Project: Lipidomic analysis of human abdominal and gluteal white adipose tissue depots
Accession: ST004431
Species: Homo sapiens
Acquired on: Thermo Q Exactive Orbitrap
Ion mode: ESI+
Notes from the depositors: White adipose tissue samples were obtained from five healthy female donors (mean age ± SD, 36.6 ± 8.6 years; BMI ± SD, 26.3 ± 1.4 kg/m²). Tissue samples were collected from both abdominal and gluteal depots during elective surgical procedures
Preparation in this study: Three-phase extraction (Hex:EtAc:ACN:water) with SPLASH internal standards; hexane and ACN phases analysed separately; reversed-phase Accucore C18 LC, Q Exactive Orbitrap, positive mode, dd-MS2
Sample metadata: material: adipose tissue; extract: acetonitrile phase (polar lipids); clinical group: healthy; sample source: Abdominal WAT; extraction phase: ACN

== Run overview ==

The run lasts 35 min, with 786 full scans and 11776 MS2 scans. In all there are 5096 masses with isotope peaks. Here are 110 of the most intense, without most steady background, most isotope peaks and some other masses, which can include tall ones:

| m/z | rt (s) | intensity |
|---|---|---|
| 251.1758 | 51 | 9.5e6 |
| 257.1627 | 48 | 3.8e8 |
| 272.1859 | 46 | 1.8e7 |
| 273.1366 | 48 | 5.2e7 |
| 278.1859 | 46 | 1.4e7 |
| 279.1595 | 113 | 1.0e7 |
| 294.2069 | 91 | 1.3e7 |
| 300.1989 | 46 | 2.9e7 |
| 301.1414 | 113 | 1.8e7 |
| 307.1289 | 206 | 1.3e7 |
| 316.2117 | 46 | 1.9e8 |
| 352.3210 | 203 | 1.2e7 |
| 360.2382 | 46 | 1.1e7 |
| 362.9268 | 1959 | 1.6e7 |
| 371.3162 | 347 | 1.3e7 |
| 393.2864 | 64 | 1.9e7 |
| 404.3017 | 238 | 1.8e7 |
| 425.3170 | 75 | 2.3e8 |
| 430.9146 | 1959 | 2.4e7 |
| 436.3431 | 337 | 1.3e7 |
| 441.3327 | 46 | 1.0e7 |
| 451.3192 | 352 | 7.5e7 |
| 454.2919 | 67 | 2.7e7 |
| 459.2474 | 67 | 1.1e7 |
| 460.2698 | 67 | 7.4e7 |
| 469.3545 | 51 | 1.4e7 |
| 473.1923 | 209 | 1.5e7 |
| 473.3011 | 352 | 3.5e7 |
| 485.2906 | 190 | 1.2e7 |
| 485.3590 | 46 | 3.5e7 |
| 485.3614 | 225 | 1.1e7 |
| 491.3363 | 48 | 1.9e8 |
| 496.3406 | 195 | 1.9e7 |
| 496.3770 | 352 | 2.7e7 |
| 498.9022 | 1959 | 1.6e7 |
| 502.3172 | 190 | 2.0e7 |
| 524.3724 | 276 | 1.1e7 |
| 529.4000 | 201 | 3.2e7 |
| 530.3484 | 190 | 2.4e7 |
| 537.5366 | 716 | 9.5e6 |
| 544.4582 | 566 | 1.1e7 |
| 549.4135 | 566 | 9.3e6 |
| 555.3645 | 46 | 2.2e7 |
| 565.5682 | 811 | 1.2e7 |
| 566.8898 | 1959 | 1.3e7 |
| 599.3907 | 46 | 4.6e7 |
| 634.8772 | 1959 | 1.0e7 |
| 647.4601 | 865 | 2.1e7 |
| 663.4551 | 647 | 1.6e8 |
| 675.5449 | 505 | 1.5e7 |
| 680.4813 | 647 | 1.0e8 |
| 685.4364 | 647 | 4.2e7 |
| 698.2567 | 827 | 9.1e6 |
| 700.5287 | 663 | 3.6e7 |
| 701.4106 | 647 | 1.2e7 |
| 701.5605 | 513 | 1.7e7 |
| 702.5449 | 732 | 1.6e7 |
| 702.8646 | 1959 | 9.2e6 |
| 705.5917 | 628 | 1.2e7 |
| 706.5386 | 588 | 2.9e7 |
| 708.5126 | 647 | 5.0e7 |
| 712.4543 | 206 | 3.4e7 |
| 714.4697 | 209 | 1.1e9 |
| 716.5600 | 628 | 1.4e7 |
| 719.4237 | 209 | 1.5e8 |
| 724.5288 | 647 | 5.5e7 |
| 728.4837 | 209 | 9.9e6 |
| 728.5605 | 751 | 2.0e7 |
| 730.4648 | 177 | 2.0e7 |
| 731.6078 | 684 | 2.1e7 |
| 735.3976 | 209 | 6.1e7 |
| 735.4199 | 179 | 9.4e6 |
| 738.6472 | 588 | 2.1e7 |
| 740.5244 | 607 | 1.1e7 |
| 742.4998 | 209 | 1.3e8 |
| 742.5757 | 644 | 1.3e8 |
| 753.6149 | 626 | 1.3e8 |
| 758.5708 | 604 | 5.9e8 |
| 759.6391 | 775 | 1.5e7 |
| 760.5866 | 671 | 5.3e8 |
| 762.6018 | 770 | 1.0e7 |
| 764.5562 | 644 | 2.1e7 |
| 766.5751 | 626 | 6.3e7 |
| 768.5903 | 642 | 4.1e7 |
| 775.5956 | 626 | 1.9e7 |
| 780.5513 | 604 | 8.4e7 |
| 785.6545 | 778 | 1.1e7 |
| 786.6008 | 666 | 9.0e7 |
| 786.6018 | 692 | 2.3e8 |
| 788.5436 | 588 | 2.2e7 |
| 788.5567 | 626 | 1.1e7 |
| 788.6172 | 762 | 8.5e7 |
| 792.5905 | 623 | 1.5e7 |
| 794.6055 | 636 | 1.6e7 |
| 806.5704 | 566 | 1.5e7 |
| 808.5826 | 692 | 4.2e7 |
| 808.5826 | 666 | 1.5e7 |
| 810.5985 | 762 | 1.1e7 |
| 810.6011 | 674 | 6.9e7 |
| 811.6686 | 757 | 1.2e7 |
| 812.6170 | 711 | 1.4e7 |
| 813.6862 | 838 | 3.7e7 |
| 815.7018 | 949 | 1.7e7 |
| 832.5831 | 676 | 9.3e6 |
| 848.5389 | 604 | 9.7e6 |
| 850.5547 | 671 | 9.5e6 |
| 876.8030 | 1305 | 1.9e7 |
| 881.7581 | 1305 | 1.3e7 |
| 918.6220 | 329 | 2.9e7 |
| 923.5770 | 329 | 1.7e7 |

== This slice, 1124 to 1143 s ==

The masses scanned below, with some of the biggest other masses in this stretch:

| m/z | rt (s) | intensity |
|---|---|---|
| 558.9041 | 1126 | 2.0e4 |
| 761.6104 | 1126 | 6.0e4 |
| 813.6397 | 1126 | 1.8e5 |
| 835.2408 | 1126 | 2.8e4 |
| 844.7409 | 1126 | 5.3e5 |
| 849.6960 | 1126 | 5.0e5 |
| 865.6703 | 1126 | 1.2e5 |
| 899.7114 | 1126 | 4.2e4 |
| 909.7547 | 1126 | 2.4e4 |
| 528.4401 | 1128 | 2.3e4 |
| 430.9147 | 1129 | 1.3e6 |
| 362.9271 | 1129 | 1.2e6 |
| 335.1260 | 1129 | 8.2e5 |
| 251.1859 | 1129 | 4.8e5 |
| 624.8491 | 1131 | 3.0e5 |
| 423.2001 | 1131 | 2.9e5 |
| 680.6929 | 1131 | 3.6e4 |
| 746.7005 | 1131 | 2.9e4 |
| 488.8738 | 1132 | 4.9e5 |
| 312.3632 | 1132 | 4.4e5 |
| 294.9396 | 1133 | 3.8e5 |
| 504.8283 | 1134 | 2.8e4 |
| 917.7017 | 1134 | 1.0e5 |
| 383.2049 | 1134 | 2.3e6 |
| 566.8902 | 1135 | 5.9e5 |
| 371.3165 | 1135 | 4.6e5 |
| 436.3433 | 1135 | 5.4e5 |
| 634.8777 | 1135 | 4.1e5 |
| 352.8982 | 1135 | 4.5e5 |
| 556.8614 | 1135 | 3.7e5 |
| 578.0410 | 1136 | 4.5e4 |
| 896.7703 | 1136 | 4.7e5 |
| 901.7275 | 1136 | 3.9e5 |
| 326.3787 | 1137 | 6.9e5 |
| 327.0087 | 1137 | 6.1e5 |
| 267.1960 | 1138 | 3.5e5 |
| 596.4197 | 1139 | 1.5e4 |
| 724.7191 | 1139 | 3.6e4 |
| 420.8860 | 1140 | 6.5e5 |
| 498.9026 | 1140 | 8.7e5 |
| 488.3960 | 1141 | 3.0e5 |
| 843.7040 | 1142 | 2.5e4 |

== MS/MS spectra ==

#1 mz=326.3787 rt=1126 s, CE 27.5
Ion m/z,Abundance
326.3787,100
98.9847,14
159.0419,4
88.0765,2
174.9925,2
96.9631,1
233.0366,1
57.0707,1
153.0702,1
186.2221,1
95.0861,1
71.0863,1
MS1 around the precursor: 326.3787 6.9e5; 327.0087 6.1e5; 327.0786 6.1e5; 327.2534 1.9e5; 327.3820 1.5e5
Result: Ion formula probably C22H48N+.

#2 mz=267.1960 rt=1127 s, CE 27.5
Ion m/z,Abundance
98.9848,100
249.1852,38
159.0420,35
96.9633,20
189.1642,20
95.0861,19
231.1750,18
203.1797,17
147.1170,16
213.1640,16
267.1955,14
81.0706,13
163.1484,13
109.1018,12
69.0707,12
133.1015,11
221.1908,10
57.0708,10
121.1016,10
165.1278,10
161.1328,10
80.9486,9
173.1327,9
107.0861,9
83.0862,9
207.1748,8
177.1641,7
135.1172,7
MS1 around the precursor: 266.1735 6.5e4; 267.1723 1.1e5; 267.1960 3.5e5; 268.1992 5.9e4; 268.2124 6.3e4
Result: Ion formula C16H27O3+; adduct and structure open.
Fragment ions:
- m/z 267.1955 precursor
- m/z 249.1852 C16H25O2+ loss of H2O
- m/z 231.1750 C16H23O+ loss of 2 H2O
- m/z 221.1908 C15H25O+ loss of CH2O2
- m/z 213.1640 C16H21+ loss of 3 H2O
- m/z 207.1748 C14H23O+ loss of C2H4O2
- m/z 203.1797 C15H23+ loss of CH2O2 + H2O
- m/z 189.1642 C14H21+ loss of C2H6O3
- m/z 177.1641 C13H21+ loss of C3H6O3
- m/z 173.1327 C13H17+
- m/z 165.1278 C11H17O+
- m/z 163.1484 C12H19+
- m/z 161.1328 C12H17+
- m/z 147.1170 C11H15+
- m/z 135.1172 C10H15+
- m/z 133.1015 C10H13+
- m/z 121.1016 C9H13+
- m/z 109.1018 C8H13+
- m/z 107.0861 C8H11+
- m/z 95.0861 C7H11+
- m/z 83.0862 C6H11+
- m/z 81.0706 C6H9+
- m/z 69.0707 C5H9+
- m/z 57.0708 C4H9+

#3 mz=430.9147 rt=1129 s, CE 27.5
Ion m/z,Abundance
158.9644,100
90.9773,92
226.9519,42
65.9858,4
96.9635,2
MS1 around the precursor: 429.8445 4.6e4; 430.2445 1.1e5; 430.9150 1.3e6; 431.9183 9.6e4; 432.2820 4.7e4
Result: Likely salt cluster ion.

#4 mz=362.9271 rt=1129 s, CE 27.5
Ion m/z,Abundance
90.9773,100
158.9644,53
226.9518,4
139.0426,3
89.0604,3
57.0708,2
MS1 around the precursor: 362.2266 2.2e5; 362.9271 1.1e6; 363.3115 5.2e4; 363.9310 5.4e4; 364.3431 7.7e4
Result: Likely salt cluster ion.

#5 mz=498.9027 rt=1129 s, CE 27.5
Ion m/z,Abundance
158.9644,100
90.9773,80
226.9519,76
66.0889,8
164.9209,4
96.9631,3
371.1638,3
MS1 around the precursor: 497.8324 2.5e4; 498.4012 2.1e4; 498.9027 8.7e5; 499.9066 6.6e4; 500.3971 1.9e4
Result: Likely salt cluster ion.

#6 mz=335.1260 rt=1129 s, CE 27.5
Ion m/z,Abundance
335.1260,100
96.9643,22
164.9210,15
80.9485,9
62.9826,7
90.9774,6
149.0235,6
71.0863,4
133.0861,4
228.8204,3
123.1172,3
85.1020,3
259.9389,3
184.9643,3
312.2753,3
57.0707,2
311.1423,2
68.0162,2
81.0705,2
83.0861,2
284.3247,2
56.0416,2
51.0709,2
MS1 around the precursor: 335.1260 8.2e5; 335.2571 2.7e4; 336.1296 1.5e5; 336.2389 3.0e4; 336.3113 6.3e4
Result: Ion formula C19H20NaO4+; adduct and structure open. This ion alone may not settle the call.

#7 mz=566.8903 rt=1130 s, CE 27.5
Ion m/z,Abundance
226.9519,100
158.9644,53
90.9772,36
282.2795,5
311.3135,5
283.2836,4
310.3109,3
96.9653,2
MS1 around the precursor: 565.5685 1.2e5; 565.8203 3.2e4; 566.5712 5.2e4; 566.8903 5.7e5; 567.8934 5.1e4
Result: Likely salt cluster ion.

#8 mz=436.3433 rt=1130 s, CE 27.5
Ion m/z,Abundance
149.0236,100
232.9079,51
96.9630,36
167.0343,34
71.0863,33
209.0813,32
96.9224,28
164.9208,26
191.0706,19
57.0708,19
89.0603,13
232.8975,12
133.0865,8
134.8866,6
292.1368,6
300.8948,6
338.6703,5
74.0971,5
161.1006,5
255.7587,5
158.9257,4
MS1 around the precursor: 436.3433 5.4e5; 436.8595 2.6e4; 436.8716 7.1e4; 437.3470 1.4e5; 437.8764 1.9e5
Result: Tentatively Diisononyl phthalate, CC(C)CCCCCCOC(=O)c1ccccc1C(=O)OCCCCCCC(C)C or a related isomer (C26H42O4, [M+NH4]+).
Fragment ions:
- m/z 209.0813 C11H13O4+
- m/z 191.0706 C11H11O3+
- m/z 167.0343 C8H7O4+
- m/z 149.0236 C8H5O3+
- m/z 71.0863 C5H11+
- m/z 57.0708 C4H9+
Possible structures for C26H42O4 [M+NH4]+ (probability):
- 0.26 Diisononyl phthalate, CC(C)CCCCCCOC(=O)c1ccccc1C(=O)OCCCCCCC(C)C
- 0.03 3-O-pentadecyl 1-O-propyl benzene-1,3-dicarboxylate, CCCCCCCCCCCCCCCOC(=O)c1cccc(C(=O)OCCC)c1
- 0.03 Dinonyl phthalate, CCCCCCCCCOC(=O)c1ccccc1C(=O)OCCCCCCCCC
- 0.03 Octyl decyl phthalate, CCCCCCCCCCOC(=O)c1ccccc1C(=O)OCCCCCCCC
- 0.65 something else

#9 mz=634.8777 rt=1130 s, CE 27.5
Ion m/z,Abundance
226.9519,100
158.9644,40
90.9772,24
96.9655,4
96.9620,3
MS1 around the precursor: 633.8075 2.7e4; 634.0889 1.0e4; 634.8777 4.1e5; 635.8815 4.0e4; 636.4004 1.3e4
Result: Likely salt cluster ion.

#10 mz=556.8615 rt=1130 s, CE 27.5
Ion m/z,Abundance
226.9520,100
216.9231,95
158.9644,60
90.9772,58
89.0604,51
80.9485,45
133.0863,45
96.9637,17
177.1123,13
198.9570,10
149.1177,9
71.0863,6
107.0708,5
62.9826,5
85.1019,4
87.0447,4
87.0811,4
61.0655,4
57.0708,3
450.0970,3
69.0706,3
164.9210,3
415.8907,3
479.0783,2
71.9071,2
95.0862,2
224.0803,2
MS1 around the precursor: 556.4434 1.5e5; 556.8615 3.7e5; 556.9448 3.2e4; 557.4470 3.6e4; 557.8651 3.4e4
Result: Likely inorganic or metal-containing ion.

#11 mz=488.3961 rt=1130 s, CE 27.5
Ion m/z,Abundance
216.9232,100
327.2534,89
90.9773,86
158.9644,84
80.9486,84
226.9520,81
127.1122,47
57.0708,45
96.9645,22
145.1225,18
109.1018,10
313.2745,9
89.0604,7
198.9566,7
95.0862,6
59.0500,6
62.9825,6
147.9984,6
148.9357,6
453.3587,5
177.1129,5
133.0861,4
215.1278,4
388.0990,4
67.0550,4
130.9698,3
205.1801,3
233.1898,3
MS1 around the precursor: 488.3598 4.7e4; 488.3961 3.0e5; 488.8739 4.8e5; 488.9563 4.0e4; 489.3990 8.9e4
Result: Ion formula C27H54NO6+; adduct and structure open. Some main peaks are unassigned, so the spectrum may be mixed. The spectrum may be mixed.

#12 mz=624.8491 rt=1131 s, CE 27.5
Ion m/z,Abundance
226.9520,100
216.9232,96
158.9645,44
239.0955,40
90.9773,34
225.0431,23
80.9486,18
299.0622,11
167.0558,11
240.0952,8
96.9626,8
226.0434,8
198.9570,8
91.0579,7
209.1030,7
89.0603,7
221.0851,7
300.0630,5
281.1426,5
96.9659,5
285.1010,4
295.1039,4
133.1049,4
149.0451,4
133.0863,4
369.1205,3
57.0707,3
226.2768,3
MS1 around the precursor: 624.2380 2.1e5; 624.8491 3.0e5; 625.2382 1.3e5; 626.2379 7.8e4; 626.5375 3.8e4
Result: Likely inorganic or metal-containing ion.

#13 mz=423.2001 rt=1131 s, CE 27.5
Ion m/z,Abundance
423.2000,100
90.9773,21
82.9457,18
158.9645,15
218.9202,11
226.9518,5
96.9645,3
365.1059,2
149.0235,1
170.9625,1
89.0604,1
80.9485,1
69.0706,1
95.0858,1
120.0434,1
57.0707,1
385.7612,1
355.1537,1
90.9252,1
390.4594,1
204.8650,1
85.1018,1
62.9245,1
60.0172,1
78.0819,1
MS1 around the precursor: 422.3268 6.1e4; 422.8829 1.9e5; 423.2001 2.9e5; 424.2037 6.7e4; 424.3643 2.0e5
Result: Ion formula C20H32NaO8+; adduct and structure open. This ion alone may not settle the call.

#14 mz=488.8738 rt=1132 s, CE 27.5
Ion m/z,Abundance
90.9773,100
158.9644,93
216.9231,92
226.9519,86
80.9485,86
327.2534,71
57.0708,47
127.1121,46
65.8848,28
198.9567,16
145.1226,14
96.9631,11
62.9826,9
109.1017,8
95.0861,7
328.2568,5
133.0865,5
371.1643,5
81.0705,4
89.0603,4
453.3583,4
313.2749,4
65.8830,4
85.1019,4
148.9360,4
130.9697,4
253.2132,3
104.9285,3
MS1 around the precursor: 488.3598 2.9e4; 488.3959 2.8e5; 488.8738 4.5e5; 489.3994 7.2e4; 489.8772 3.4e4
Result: Likely inorganic or metal-containing ion.

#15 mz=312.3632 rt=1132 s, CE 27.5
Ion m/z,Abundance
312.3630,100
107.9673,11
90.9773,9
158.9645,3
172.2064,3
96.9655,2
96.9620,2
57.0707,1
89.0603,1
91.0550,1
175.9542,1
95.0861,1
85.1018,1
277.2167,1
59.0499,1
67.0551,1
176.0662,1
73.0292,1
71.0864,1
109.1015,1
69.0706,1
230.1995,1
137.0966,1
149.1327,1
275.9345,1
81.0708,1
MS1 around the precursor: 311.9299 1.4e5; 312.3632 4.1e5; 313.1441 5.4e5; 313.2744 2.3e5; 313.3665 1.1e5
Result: Ion formula probably C21H46N+. This spectrum alone may not be enough to confirm it.

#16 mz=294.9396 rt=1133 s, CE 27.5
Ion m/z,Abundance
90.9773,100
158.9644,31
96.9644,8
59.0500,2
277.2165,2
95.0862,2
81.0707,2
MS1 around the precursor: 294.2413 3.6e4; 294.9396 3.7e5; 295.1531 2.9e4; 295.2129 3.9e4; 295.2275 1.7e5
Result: Likely salt cluster ion.

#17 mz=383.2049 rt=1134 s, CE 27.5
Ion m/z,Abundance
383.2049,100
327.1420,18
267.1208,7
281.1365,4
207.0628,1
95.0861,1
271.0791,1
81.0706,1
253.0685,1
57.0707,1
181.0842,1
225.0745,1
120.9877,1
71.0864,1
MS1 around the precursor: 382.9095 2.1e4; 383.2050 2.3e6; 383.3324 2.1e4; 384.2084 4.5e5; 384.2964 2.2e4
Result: Likely Tributyl citrate, CCCCOC(=O)CC(O)(CC(=O)OCCCC)C(=O)OCCCC (C18H32O7, [M+Na]+).
Fragment ions:
- m/z 383.2049 precursor
- m/z 327.1420 C14H24NaO7+ loss of C4H8
- m/z 281.1365 C13H22NaO5+
- m/z 271.0791 C10H16NaO7+
- m/z 267.1208 C12H20NaO5+
- m/z 207.0628 C9H12NaO4+
- m/z 95.0861 C7H11+
- m/z 81.0706 C6H9+
Possible structures for C18H32O7 [M+Na]+ (probability):
- 0.89 Tributyl citrate, CCCCOC(=O)CC(O)(CC(=O)OCCCC)C(=O)OCCCC
- 0.06 tris(2-methylpropyl) 2-hydroxypropane-1,2,3-tricarboxylate, CC(C)COC(=O)CC(O)(CC(=O)OCC(C)C)C(=O)OCC(C)C
- 0.05 something else

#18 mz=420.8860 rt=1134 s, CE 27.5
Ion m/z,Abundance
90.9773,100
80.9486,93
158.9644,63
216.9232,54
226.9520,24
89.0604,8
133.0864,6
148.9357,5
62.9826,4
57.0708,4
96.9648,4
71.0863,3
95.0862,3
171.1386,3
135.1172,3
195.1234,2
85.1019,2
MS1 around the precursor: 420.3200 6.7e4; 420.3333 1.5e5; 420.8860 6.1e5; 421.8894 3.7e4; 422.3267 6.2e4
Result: Likely inorganic or metal-containing ion.

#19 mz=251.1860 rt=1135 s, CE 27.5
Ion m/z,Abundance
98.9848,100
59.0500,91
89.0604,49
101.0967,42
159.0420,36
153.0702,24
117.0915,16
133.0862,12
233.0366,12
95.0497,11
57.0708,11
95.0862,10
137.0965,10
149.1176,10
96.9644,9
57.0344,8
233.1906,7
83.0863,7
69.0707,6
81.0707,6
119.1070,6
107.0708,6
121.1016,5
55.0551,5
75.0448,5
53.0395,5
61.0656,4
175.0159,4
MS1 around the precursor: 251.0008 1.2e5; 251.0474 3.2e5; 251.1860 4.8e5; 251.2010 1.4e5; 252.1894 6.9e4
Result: Ion C12H27O5+, likely [M+H]+ of C12H26O5; structure open. The spectrum may be mixed.
Fragment ions:
- m/z 149.1176 C7H17O3+
- m/z 137.0965 C9H13O+
- m/z 133.0862 C6H13O3+
- m/z 121.1016 C9H13+
- m/z 119.1070 C6H15O2+
- m/z 117.0915 C6H13O2+
- m/z 107.0708 C4H11O3+
- m/z 101.0967 C6H13O+
- m/z 95.0862 C7H11+
- m/z 95.0497 C6H7O+
- m/z 89.0604 C4H9O2+
- m/z 83.0863 C6H11+
- m/z 81.0707 C6H9+
- m/z 75.0448 C3H7O2+
- m/z 69.0707 C5H9+
- m/z 61.0656 C3H9O+
- m/z 59.0500 C3H7O+
- m/z 57.0708 C4H9+
- m/z 57.0344 C3H5O+
- m/z 55.0551 C4H7+
- m/z 53.0395 C4H5+

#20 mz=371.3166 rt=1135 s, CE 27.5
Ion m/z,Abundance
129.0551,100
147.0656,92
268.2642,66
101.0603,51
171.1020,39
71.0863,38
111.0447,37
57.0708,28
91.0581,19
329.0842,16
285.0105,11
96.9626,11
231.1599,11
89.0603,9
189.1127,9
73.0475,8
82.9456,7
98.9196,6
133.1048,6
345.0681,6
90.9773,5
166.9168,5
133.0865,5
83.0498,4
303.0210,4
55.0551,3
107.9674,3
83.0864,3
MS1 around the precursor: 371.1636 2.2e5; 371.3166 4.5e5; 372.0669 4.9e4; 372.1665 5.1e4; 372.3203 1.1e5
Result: Tentatively Di(2-ethylhexyl) adipate, CCCCC(CC)COC(=O)CCCCC(=O)OCC(CC)CCCC (C22H42O4, [M+H]+). Class: Fatty Acyls.
Fragment ions:
- m/z 231.1599 C12H23O4+
- m/z 189.1127 C9H17O4+
- m/z 171.1020 C9H15O3+
- m/z 147.0656 C6H11O4+
- m/z 129.0551 C6H9O3+
- m/z 111.0447 C6H7O2+
- m/z 101.0603 C5H9O2+
- m/z 83.0498 C5H7O+
- m/z 71.0863 C5H11+
- m/z 57.0708 C4H9+
Possible structures for C22H42O4 [M+H]+ (probability):
- 0.68 Di(2-ethylhexyl) adipate, CCCCC(CC)COC(=O)CCCCC(=O)OCC(CC)CCCC
- 0.08 Dioctyl adipate, CCCCCCCCOC(=O)CCCCC(=O)OCCCCCCCC
- 0.24 something else

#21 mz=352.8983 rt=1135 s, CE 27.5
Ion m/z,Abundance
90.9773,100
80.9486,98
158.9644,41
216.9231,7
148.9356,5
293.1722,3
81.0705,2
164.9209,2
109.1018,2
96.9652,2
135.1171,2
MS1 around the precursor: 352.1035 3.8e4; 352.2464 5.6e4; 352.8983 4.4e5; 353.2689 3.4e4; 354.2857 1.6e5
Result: Likely inorganic or metal-containing ion.

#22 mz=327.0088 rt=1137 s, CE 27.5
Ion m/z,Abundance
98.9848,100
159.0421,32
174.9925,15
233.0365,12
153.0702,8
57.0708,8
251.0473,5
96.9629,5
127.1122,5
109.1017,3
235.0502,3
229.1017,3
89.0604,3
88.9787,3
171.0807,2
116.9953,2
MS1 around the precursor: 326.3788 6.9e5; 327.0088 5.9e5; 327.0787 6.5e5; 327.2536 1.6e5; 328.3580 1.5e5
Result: Ion formula probably C9H19Cl3O4P+. The spectrum may be mixed.

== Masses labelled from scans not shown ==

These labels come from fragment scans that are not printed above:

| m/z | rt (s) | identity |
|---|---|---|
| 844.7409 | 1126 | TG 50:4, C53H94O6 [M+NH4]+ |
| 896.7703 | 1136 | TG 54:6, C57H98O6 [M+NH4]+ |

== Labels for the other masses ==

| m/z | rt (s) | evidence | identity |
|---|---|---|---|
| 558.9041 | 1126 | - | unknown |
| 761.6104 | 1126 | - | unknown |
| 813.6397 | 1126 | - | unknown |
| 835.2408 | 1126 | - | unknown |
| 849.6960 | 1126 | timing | probably [M+Na]+ of the molecule that gives 844.7409 (TG 50:4) |
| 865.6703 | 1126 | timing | probably [M+K]+ of the molecule that gives 844.7409 (TG 50:4) |
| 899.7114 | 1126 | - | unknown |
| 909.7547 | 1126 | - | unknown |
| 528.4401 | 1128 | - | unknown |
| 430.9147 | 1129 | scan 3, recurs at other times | probably a salt cluster ion (perhaps background, or a peak's tail) |
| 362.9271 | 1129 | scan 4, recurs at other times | probably a salt cluster ion (perhaps background, or a peak's tail) |
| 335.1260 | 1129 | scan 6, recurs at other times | probably C19H20NaO4+ (perhaps background, or a peak's tail) |
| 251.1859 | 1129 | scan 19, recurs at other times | probably C12H26O5 [M+H]+ (the spectrum may be mixed) (perhaps background, or a peak's tail) |
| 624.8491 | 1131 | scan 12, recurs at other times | probably an inorganic or metal-containing ion (perhaps background, or a peak's tail) |
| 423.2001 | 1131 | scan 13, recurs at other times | probably C20H32NaO8+ (perhaps background, or a peak's tail) |
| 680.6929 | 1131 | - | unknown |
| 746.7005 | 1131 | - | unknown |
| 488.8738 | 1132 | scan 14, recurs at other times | probably an inorganic or metal-containing ion (perhaps background, or a peak's tail) |
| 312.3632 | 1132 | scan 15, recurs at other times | tentatively C21H46N+ (perhaps background, or a peak's tail) |
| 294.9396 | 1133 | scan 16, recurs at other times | probably a salt cluster ion (perhaps background, or a peak's tail) |
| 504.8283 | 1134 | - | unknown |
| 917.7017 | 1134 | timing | probably [M+K]+ of the molecule that gives 896.7703 (TG 54:6) |
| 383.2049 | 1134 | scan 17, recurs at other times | likely Tributyl citrate, C18H32O7 [M+Na]+, usually a lab contaminant (perhaps background, or a peak's tail) |
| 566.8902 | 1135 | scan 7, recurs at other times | probably a salt cluster ion (perhaps background, or a peak's tail) |
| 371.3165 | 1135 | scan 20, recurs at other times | tentatively Di(2-ethylhexyl) adipate, C22H42O4 [M+H]+, usually a lab contaminant (perhaps background, or a peak's tail) |
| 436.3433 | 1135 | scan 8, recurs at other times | tentatively Diisononyl phthalate or an isomer, C26H42O4 [M+NH4]+, usually a lab contaminant (perhaps background, or a peak's tail) |
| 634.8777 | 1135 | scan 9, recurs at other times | probably a salt cluster ion (perhaps background, or a peak's tail) |
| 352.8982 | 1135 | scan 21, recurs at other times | probably an inorganic or metal-containing ion (perhaps background, or a peak's tail) |
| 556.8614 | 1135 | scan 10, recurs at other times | probably an inorganic or metal-containing ion (perhaps background, or a peak's tail) |
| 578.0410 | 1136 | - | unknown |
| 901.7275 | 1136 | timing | probably [M+Na]+ of the molecule that gives 896.7703 (TG 54:6) |
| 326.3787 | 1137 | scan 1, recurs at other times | tentatively C22H48N+ (perhaps background, or a peak's tail) |
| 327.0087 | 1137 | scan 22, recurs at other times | tentatively C9H19Cl3O4P+ (the spectrum may be mixed) (perhaps background, or a peak's tail) |
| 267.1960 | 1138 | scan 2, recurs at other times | C16H27O3+ (perhaps background, or a peak's tail) |
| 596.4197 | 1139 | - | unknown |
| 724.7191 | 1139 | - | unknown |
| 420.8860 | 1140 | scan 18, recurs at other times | probably an inorganic or metal-containing ion (perhaps background, or a peak's tail) |
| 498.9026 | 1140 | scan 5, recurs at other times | probably a salt cluster ion (perhaps background, or a peak's tail) |
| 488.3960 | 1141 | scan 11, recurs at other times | probably C27H54NO6+ (the spectrum may be mixed) (perhaps background, or a peak's tail) |
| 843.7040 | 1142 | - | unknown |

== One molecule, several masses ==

- At 1126 s, 3 masses probably come from one molecule, TG 50:4 (C53H94O6): 844.7409 [M+NH4]+, 849.6960 [M+Na]+ and 865.6703 [M+K]+.
- At 1136 s, 3 masses probably come from one molecule, TG 54:6 (C57H98O6): 896.7703 [M+NH4]+, 901.7275 [M+Na]+ and 917.7017 [M+K]+.